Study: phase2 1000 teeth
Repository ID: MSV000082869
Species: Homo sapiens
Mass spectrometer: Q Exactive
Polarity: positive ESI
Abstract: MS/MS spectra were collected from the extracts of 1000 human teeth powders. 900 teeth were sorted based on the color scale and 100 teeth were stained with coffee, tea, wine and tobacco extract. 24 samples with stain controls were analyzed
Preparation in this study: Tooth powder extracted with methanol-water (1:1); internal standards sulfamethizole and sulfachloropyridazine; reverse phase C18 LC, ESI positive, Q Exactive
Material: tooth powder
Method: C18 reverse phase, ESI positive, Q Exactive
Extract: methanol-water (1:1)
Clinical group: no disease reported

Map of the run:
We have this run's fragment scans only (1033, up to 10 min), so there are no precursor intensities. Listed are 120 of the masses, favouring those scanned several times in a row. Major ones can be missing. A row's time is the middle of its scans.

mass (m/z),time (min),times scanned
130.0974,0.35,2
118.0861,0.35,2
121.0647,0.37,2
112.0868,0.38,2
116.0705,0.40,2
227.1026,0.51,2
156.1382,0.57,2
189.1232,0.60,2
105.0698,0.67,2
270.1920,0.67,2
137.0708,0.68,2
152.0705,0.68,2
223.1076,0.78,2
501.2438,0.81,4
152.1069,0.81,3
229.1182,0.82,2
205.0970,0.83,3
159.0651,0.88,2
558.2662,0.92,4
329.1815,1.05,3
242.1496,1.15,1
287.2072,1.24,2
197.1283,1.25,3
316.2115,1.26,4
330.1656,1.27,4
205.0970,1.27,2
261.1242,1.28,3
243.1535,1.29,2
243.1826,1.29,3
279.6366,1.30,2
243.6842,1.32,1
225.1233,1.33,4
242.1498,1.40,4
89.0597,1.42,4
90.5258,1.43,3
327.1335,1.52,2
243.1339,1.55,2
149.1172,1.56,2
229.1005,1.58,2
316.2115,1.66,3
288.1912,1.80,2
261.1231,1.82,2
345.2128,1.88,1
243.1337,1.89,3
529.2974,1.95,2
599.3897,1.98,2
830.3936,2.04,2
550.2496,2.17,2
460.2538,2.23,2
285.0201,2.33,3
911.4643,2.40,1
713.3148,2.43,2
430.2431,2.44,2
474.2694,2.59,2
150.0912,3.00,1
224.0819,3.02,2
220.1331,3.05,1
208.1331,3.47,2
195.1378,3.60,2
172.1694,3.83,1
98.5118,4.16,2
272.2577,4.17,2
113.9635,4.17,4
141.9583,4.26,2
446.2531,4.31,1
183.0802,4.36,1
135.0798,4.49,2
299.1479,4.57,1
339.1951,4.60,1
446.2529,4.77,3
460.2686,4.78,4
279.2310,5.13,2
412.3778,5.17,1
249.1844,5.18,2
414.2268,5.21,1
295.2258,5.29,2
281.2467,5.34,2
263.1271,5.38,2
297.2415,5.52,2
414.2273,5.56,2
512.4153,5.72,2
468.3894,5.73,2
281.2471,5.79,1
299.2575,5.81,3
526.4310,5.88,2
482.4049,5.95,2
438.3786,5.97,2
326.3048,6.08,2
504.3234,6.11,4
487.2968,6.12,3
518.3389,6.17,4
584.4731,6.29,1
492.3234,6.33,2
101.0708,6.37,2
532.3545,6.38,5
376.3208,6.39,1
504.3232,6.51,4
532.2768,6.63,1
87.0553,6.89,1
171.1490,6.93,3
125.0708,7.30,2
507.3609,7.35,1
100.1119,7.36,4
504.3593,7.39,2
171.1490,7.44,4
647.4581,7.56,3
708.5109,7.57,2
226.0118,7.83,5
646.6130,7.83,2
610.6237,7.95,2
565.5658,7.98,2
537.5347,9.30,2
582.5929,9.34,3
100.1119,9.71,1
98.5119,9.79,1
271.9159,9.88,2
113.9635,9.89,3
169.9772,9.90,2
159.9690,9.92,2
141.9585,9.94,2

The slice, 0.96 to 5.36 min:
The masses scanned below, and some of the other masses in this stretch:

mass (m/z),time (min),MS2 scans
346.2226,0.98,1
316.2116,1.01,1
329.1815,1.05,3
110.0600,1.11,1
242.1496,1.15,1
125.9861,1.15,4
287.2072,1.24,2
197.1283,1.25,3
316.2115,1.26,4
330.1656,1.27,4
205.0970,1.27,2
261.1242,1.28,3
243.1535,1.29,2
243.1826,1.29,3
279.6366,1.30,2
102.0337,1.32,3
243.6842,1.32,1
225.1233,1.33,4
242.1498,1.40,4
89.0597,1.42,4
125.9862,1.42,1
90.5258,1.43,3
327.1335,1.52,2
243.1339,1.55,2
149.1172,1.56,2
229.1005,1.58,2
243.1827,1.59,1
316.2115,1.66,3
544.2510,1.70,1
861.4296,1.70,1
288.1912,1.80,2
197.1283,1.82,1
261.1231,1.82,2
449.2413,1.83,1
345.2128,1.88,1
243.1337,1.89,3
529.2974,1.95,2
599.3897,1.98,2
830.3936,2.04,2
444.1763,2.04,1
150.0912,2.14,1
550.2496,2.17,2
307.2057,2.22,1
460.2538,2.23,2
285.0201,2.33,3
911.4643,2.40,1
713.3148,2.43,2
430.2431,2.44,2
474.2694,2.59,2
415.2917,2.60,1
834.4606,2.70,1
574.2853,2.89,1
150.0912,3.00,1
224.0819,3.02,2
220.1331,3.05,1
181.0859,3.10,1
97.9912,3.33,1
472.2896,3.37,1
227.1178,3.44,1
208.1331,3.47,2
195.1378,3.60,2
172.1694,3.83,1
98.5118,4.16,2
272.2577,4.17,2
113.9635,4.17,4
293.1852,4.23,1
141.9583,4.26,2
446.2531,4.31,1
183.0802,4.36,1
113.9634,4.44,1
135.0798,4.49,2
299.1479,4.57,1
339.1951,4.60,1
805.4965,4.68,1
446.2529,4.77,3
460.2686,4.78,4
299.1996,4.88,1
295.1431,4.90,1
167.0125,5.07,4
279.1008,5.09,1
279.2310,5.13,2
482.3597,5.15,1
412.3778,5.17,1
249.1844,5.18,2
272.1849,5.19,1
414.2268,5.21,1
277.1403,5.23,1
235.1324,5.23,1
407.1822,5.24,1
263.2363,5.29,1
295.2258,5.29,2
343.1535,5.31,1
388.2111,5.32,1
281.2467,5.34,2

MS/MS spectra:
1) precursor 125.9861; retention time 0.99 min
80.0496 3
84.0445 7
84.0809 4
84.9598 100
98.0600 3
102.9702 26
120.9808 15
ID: Reads as calcium adduct ion (CaC3H4NO2+).

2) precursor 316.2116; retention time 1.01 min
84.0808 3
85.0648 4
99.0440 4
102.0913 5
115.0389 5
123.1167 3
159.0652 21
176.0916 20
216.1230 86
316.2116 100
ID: [M+H]+ of C16H29NO5; best candidate, uncertain: COC(=O)CCC(=O)OCCN1C(C)(C)CC(O)CC1(C)C.
Peak assignments:
  316.2116: precursor
  216.1230: C10H18NO4+
  176.0916: C7H14NO4+
  159.0652: C7H11O4+
  115.0389: C5H7O3+
  102.0913: C5H12NO+
  99.0440: C5H7O2+
  85.0648: C5H9O+
Chance of each structure for C16H29NO5 [M+H]+:
  COC(=O)CCC(=O)OCCN1C(C)(C)CC(O)CC1(C)C, p=66%
  C=C(CC(=O)OC)OOCCN1C(C)(C)CC(O)CC1(C)C, p=6%
  COC(=O)CCC(=O)OCCN1C(C)(C)CCC(O)C1(C)C, p=3%
  other, p=25%

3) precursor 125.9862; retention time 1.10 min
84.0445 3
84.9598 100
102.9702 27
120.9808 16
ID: Reads as calcium adduct ion (CaC3H4NO2+).

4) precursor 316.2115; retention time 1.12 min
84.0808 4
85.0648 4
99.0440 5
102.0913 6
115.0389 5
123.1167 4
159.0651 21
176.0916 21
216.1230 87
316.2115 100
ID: [M+H]+ of C16H29NO5; best candidate, uncertain: COC(=O)CCC(=O)OCCN1C(C)(C)CC(O)CC1(C)C.
Peak assignments:
  316.2115: precursor
  216.1230: C10H18NO4+
  176.0916: C7H14NO4+
  159.0651: C7H11O4+
  123.1167: C9H15+
  115.0389: C5H7O3+
  102.0913: C5H12NO+
  99.0440: C5H7O2+
  85.0648: C5H9O+
  84.0808: C5H10N+
Chance of each structure for C16H29NO5 [M+H]+:
  COC(=O)CCC(=O)OCCN1C(C)(C)CC(O)CC1(C)C, p=66%
  C=C(CC(=O)OC)OOCCN1C(C)(C)CC(O)CC1(C)C, p=6%
  COC(=O)CCC(=O)OCCN1C(C)(C)CCC(O)C1(C)C, p=3%
  other, p=25%

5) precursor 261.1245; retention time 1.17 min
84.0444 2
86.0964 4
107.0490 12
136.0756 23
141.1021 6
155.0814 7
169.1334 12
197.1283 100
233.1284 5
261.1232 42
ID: Likely formula C14H16N2O3 ([M+H]+, ion C14H17N2O3+).

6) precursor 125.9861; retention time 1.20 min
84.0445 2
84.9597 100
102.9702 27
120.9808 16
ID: Reads as calcium adduct ion (CaC3H4NO2+).

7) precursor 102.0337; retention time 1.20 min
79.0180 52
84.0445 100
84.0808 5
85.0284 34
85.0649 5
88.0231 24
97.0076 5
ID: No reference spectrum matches. Formula: undetermined.

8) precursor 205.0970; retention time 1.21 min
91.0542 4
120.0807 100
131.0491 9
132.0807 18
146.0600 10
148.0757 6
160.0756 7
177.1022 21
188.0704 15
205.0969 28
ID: Tentatively O=C1CNC(=O)C(Cc2ccccc2)N1 or a related isomer (C11H12N2O2, [M+H]+). Class: Carboxylic acids and derivatives.
Peak assignments:
  205.0969: precursor
  188.0704: C11H10NO2+
  177.1022: C10H13N2O+
  160.0756: C10H10NO+
  148.0757: C9H10NO+
  146.0600: C9H8NO+
  132.0807: C9H10N+
  131.0491: C9H7O+
  120.0807: C8H10N+
  91.0542: C7H7+

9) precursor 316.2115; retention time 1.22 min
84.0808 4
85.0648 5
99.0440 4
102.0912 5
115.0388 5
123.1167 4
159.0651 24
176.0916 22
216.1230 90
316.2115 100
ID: [M+H]+ of C16H29NO5; best candidate, uncertain: COC(=O)CCC(=O)OCCN1C(C)(C)CC(O)CC1(C)C.
Peak assignments:
  316.2115: precursor
  216.1230: C10H18NO4+
  176.0916: C7H14NO4+
  159.0651: C7H11O4+
  123.1167: C9H15+
  115.0388: C5H7O3+
  102.0912: C5H12NO+
  99.0440: C5H7O2+
  85.0648: C5H9O+
  84.0808: C5H10N+
Chance of each structure for C16H29NO5 [M+H]+:
  COC(=O)CCC(=O)OCCN1C(C)(C)CC(O)CC1(C)C, p=66%
  C=C(CC(=O)OC)OOCCN1C(C)(C)CC(O)CC1(C)C, p=6%
  COC(=O)CCC(=O)OCCN1C(C)(C)CCC(O)C1(C)C, p=3%
  other, p=25%

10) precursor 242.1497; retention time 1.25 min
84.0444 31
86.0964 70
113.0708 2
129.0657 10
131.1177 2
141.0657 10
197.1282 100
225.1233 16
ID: Tentatively CC(C)CC1NC(=O)C(CCC(N)=O)NC1=O or a related isomer (C11H19N3O3, [M+H]+). Class: Carboxylic acids and derivatives.
Peak assignments:
  225.1233: C11H17N2O3+
  197.1282: C10H17N2O2+
  141.0657: C6H9N2O2+
  129.0657: C5H9N2O2+
  86.0964: C5H12N+
  84.0444: C4H6NO+

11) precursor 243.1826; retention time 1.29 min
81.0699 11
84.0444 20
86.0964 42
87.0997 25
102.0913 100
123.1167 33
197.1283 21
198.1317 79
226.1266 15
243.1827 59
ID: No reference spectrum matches. Formula: undetermined. Small ions: 123.1167 C9H15+, 102.0913 C5H12NO+, 86.0964 C5H12N+, 84.0444 C4H6NO+, 81.0699 C6H9+.

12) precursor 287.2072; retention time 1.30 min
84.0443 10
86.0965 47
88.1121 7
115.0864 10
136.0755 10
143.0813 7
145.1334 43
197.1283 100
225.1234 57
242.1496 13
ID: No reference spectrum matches. Ranked ion formulas (unconfirmed): C13H27N4O3+ 0.47. Precursor loses C2H7N to 242.1496. Small ions: 145.1334 C7H17N2O+, 143.0813 C6H11N2O2+, 115.0864 C5H11N2O+, 88.1121 C5H14N+, 86.0965 C5H12N+, 84.0443 C4H6NO+.

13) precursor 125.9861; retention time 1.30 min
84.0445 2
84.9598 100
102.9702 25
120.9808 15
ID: Reads as calcium adduct ion (CaC3H4NO2+).

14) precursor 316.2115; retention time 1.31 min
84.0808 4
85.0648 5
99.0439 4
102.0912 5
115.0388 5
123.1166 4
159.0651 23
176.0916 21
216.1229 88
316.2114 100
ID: [M+H]+ of C16H29NO5; best candidate, uncertain: COC(=O)CCC(=O)OCCN1C(C)(C)CC(O)CC1(C)C.
Peak assignments:
  316.2114: precursor
  216.1229: C10H18NO4+
  176.0916: C7H14NO4+
  159.0651: C7H11O4+
  123.1166: C9H15+
  115.0388: C5H7O3+
  102.0912: C5H12NO+
  99.0439: C5H7O2+
  85.0648: C5H9O+
  84.0808: C5H10N+
Chance of each structure for C16H29NO5 [M+H]+:
  COC(=O)CCC(=O)OCCN1C(C)(C)CC(O)CC1(C)C, p=66%
  C=C(CC(=O)OC)OOCCN1C(C)(C)CC(O)CC1(C)C, p=6%
  COC(=O)CCC(=O)OCCN1C(C)(C)CCC(O)C1(C)C, p=3%
  other, p=25%

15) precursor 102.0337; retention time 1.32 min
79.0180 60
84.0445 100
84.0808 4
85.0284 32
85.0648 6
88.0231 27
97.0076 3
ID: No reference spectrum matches. Formula: undetermined.

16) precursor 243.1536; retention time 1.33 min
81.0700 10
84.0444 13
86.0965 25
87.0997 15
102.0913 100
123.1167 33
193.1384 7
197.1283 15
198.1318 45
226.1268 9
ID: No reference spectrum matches. Formula: undetermined. Precursor loses CH3NO to 198.1318. Small ions: 123.1167 C9H15+, 102.0913 C5H12NO+, 86.0965 C5H12N+, 84.0444 C4H6NO+, 81.0700 C6H9+.

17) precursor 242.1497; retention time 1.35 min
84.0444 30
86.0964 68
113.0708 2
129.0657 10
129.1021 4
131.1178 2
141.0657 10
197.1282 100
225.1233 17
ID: Tentatively CC(C)CC1NC(=O)C(CCC(N)=O)NC1=O or a related isomer (C11H19N3O3, [M+H]+). Class: Carboxylic acids and derivatives.
Peak assignments:
  225.1233: C11H17N2O3+
  197.1282: C10H17N2O2+
  141.0657: C6H9N2O2+
  129.1021: C6H13N2O+
  129.0657: C5H9N2O2+
  86.0964: C5H12N+
  84.0444: C4H6NO+

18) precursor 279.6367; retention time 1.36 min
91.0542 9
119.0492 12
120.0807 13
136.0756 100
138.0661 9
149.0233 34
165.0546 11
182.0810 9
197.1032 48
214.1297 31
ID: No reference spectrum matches. Formula: undetermined.

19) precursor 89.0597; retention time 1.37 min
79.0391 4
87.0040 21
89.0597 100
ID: Ion formula C4H9O2+; adduct and structure open. This scan alone may not settle the call.

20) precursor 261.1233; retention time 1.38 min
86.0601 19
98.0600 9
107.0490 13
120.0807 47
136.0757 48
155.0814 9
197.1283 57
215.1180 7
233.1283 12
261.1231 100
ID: Best ion formula, uncertain: C14H17N2O3+.
Peak assignments:
  261.1231: precursor
  233.1283: C13H17N2O2+
  215.1180: C13H15N2O+
  155.0814: C7H11N2O2+
  136.0757: C8H10NO+
  120.0807: C8H10N+
  107.0490: C7H7O+
  98.0600: C5H8NO+
  86.0601: C4H8NO+

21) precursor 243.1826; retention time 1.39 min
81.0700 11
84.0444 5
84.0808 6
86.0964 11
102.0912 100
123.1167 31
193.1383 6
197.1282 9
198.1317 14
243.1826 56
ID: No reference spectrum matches. Formula: undetermined. Small ions: 123.1167 C9H15+, 102.0912 C5H12NO+, 86.0964 C5H12N+, 84.0808 C5H10N+, 84.0444 C4H6NO+, 81.0700 C6H9+.

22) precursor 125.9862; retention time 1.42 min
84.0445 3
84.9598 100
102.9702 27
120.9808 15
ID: Reads as calcium adduct ion (CaC3H4NO2+).

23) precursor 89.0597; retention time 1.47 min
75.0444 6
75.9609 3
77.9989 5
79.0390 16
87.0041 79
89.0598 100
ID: Best ion formula, uncertain: C4H9O2+. This scan alone may not settle the call.

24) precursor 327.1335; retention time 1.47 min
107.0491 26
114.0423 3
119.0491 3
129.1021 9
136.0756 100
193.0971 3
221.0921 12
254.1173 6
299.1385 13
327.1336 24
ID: [M+H]+ of C18H18N2O4; probably O=C1NC(Cc2ccc(O)cc2)C(=O)NC1Cc1ccc(O)cc1 or a near isomer. Class: Carboxylic acids and derivatives.
Peak assignments:
  327.1336: precursor
  299.1385: C17H19N2O3+
  254.1173: C16H16NO2+
  221.0921: C11H13N2O3+
  136.0756: C8H10NO+
  129.1021: C6H13N2O+
  107.0491: C7H7O+

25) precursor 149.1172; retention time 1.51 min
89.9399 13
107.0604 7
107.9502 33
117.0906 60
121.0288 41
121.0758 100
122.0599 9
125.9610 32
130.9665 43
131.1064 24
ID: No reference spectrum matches. Formula: undetermined. Precursor loses H2O to 131.1064, CH4O to 117.0906.

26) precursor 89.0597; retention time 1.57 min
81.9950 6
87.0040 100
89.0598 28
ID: Best ion formula, uncertain: C4H9O2+. This scan alone may not settle the call.

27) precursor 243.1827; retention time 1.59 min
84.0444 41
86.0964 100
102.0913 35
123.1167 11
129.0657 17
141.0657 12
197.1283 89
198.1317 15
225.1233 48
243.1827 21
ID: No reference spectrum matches. Formula: undetermined. Small ions: 141.0657 C6H9N2O2+, 129.0657 C5H9N2O2+, 123.1167 C9H15+, 102.0913 C5H12NO+, 86.0964 C5H12N+, 84.0444 C4H6NO+.

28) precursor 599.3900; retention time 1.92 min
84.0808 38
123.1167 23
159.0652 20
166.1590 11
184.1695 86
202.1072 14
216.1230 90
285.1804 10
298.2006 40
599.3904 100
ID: Best ion formula, uncertain: C31H55N2O9+.
Peak assignments:
  599.3904: precursor
  298.2006: C16H28NO4+
  285.1804: C14H25N2O4+
  216.1230: C10H18NO4+
  202.1072: C9H16NO4+
  184.1695: C11H22NO+
  166.1590: C11H20N+
  159.0652: C7H11O4+
  123.1167: C9H15+
  84.0808: C5H10N+

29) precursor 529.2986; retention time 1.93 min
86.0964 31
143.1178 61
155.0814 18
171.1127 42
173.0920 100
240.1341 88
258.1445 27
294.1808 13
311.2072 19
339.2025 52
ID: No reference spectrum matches. Formula: undetermined. Small ions: 173.0920 C7H13N2O3+, 155.0814 C7H11N2O2+, 143.1178 C7H15N2O+, 86.0964 C5H12N+.

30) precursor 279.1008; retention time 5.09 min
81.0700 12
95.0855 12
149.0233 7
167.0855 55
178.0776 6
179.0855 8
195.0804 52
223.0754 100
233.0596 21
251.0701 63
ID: Likely formula C18H14O3 ([M+H]+, ion C18H15O3+).
Peak assignments:
  251.0701: C16H11O3+
  233.0596: C16H9O2+
  223.0754: C15H11O2+
  195.0804: C14H11O+
  179.0855: C14H11+
  167.0855: C13H11+
  149.0233: C8H5O3+
  81.0700: C6H9+
Chance of each structure:
  2-ethoxy-3-phenylnaphthalene-1,4-dione, CCOC1=C(c2ccccc2)C(=O)c2ccccc2C1=O as [M+H]+, p=49%
  2-ethoxy-6-phenylnaphthalene-1,4-dione, CCOC1=CC(=O)c2cc(-c3ccccc3)ccc2C1=O as [M+H]+, p=7%
  ethyl 2-[3-(2-hydroxyphenyl)prop-2-enoyl]benzoate, CCOC(=O)c1ccccc1C(=O)C=Cc1ccccc1O as [M+H-H2O]+, p=4%
  CCOC1=C(c2ccccc2)C(=O)C(=O)c2ccccc21 as [M+H]+ (in silico), p=3%
  other, p=37%

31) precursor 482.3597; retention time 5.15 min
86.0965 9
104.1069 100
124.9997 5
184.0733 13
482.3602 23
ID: Likely the lipid LPC O-16:0 (C24H52NO6P, [M+H]+).
Peak assignments:
  482.3602: precursor
  184.0733: C5H15NO4P+
  124.9997: C2H6O4P+
  104.1069: C5H14NO+
  86.0965: C5H12N+

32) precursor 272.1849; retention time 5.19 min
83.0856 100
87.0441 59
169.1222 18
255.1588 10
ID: [M+NH4]+ of C14H22O4; best candidate, uncertain: 6-(2-methylprop-2-enoyloxy)hexyl 2-methylprop-2-enoate, C=C(C)C(=O)OCCCCCCOC(=O)C(=C)C.
Peak assignments:
  255.1588: C14H23O4+
  169.1222: C10H17O2+
  87.0441: C4H7O2+
  83.0856: C6H11+
Chance of each structure for C14H22O4 [M+NH4]+:
  6-(2-methylprop-2-enoyloxy)hexyl 2-methylprop-2-enoate, C=C(C)C(=O)OCCCCCCOC(=O)C(=C)C, p=66%
  6-but-2-enoyloxyhexyl but-2-enoate, CC=CC(=O)OCCCCCCOC(=O)C=CC, p=5%
  other, p=29%

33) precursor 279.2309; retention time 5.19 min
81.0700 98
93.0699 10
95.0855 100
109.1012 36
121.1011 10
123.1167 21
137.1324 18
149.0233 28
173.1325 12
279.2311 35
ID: Likely the lipid FA 18:3 (C18H30O2, [M+H]+).
Peak assignments:
  279.2311: precursor
  137.1324: C10H17+
  123.1167: C9H15+
  121.1011: C9H13+
  109.1012: C8H13+
  95.0855: C7H11+
  93.0699: C7H9+
  81.0700: C6H9+

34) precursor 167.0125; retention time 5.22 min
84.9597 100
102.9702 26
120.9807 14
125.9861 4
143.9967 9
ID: Likely inorganic or metal-containing ion.

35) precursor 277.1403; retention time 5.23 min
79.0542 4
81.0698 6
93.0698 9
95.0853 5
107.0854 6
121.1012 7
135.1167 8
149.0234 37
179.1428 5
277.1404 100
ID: Elutes with scan 32, and together they fit one molecule, C14H22O4, as [M+NH4]+ there and [M+Na]+ here. That would make the ion C14H22NaO4+.
Peak assignments:
  277.1404: precursor
  179.1428: C12H19O+
  135.1167: C10H15+
  121.1012: C9H13+
  107.0854: C8H11+
  95.0853: C7H11+
  93.0698: C7H9+
  81.0698: C6H9+
  79.0542: C6H7+

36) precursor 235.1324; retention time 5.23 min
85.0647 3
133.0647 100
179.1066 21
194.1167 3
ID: Likely formula C14H18O3 ([M+H]+, ion C14H19O3+).
Peak assignments:
  179.1066: C11H15O2+
  133.0647: C9H9O+

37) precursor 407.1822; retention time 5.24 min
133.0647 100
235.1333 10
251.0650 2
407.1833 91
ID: Likely formula C23H28O5 ([M+Na]+, ion C23H28NaO5+). Another ion of the same compound would help confirm this.
Peak assignments:
  407.1833: precursor
  235.1333: C14H19O3+
  133.0647: C9H9O+

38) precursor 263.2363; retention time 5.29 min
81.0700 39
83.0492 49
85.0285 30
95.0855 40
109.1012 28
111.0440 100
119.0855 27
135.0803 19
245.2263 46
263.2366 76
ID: Ion formula C18H31O+; adduct and structure open.
Peak assignments:
  263.2366: precursor
  245.2263: C18H29+
  135.0803: C9H11O+
  119.0855: C9H11+
  109.1012: C8H13+
  95.0855: C7H11+
  83.0492: C5H7O+
  81.0700: C6H9+

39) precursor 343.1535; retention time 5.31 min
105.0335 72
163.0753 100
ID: Tentatively Di(propylene glycol) dibenzoate, CC(COCC(C)OC(=O)c1ccccc1)OC(=O)c1ccccc1 or a related isomer (C20H22O5, [M+H]+).
Peak assignments:
  163.0753: C10H11O2+
  105.0335: C7H5O+
Chance of each structure for C20H22O5 [M+H]+:
  Di(propylene glycol) dibenzoate, CC(COCC(C)OC(=O)c1ccccc1)OC(=O)c1ccccc1, p=27%
  3-(3-benzoyloxypropoxy)propyl benzoate, O=C(OCCCOCCCOC(=O)c1ccccc1)c1ccccc1, p=17%
  2-(2-benzoyloxypropoxy)propyl benzoate, CC(COC(=O)c1ccccc1)OCC(C)OC(=O)c1ccccc1, p=7%
  2-(1-benzoyloxypropan-2-yloxy)propyl benzoate, CC(COC(=O)c1ccccc1)OC(C)COC(=O)c1ccccc1, p=5%
  other, p=44%

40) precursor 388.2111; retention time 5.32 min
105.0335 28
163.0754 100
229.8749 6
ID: Best ion formula, uncertain: C22H30NO5+.
Peak assignments:
  163.0754: C10H11O2+
  105.0335: C7H5O+

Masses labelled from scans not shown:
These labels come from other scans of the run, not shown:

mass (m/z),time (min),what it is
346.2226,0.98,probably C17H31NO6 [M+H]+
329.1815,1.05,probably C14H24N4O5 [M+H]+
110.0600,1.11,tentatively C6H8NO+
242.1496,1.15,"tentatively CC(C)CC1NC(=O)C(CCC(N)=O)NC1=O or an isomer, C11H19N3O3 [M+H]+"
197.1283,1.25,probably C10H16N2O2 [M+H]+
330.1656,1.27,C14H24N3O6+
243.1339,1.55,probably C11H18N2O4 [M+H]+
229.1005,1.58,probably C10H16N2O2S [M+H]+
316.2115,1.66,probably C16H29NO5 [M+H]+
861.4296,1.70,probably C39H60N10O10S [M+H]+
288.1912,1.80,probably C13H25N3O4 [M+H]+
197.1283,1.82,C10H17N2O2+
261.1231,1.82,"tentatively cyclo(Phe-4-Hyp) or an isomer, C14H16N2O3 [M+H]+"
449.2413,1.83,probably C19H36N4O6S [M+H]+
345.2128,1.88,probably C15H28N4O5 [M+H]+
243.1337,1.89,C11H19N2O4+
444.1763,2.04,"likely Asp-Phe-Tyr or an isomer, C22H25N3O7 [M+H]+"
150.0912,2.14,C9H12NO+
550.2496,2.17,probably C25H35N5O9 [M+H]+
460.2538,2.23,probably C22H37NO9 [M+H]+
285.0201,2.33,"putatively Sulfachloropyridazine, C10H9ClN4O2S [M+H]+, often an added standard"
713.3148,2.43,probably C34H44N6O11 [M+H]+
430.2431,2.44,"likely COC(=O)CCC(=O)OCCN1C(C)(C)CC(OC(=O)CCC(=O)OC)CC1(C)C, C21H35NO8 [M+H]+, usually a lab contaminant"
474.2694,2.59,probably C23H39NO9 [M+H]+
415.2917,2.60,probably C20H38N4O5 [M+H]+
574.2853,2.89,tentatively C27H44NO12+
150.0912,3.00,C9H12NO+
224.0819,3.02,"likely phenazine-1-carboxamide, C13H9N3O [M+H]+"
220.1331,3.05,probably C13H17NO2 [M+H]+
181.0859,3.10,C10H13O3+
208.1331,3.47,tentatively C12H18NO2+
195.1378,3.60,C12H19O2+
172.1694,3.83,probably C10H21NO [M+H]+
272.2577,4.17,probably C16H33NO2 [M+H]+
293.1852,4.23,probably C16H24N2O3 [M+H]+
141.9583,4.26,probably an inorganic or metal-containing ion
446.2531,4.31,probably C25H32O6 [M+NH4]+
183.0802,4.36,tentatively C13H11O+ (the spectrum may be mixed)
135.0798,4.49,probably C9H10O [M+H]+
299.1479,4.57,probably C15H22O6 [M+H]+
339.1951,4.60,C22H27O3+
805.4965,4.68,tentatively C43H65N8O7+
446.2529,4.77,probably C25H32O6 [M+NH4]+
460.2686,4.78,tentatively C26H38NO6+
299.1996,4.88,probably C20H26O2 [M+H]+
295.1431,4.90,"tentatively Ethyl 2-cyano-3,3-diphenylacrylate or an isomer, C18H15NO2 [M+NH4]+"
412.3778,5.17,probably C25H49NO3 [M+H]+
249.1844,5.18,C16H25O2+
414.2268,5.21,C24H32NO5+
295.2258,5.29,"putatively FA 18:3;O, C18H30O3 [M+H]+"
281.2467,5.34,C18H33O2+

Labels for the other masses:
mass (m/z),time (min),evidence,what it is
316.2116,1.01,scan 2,"tentatively COC(=O)CCC(=O)OCCN1C(C)(C)CC(O)CC1(C)C, C16H29NO5 [M+H]+, usually a lab contaminant"
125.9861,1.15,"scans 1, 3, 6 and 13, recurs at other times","probably a calcium adduct ion (perhaps background, or a peak's tail)"
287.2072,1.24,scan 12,not assigned
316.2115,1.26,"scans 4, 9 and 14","tentatively COC(=O)CCC(=O)OCCN1C(C)(C)CC(O)CC1(C)C, C16H29NO5 [M+H]+, usually a lab contaminant"
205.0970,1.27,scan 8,"tentatively O=C1CNC(=O)C(Cc2ccccc2)N1 or an isomer, C11H12N2O2 [M+H]+"
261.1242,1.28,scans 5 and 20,probably C14H16N2O3 [M+H]+
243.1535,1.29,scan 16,not assigned
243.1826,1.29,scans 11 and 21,not assigned
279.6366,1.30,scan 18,not assigned
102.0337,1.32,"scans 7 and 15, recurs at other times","not assigned (perhaps background, or a peak's tail)"
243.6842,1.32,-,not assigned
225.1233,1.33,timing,probably [M+H-NH3]+ of the molecule that gives 242.1498 (tentatively CC(C)CC1NC(=O)C(CCC(N)=O)NC1=O or an isomer)
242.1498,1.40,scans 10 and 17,"tentatively CC(C)CC1NC(=O)C(CCC(N)=O)NC1=O or an isomer, C11H19N3O3 [M+H]+"
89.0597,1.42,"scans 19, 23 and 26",probably C4H9O2+
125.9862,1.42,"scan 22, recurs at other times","probably a calcium adduct ion (perhaps background, or a peak's tail)"
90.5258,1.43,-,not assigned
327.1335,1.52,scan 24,"likely O=C1NC(Cc2ccc(O)cc2)C(=O)NC1Cc1ccc(O)cc1 or an isomer, C18H18N2O4 [M+H]+"
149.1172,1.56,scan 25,not assigned
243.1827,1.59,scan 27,not assigned
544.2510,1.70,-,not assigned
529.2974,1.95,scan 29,not assigned
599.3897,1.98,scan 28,tentatively C31H55N2O9+
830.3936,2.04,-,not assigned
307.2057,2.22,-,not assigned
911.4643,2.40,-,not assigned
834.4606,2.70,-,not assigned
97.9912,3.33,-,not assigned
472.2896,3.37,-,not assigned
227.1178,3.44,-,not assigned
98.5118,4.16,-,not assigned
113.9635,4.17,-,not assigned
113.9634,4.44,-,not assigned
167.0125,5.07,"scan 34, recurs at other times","probably an inorganic or metal-containing ion (perhaps background, or a peak's tail)"
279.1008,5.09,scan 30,probably C18H14O3 [M+H]+
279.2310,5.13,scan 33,"likely FA 18:3, C18H30O2 [M+H]+"
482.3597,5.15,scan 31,"likely LPC O-16:0, C24H52NO6P [M+H]+"
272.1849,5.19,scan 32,"tentatively 6-(2-methylprop-2-enoyloxy)hexyl 2-methylprop-2-enoate, C14H22O4 [M+NH4]+"
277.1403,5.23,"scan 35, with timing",probably [M+Na]+ of the molecule that gives 272.1849 (C14H22O4)
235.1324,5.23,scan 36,probably C14H18O3 [M+H]+
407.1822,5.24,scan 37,probably C23H28O5 [M+Na]+
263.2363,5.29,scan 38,C18H31O+
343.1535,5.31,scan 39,"tentatively Di(propylene glycol) dibenzoate or an isomer, C20H22O5 [M+H]+, usually a lab contaminant"
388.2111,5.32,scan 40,tentatively C22H30NO5+

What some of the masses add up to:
- At 1.40 min, 2 masses probably come from one molecule, tentatively CC(C)CC1NC(=O)C(CCC(N)=O)NC1=O or an isomer (C11H19N3O3): 242.1498 [M+H]+ and 225.1233 [M+H-NH3]+.
- At 5.19 min, 2 masses probably come from one molecule, tentatively 6-(2-methylprop-2-enoyloxy)hexyl 2-methylprop-2-enoate (C14H22O4): 272.1849 [M+NH4]+ and 277.1403 [M+Na]+.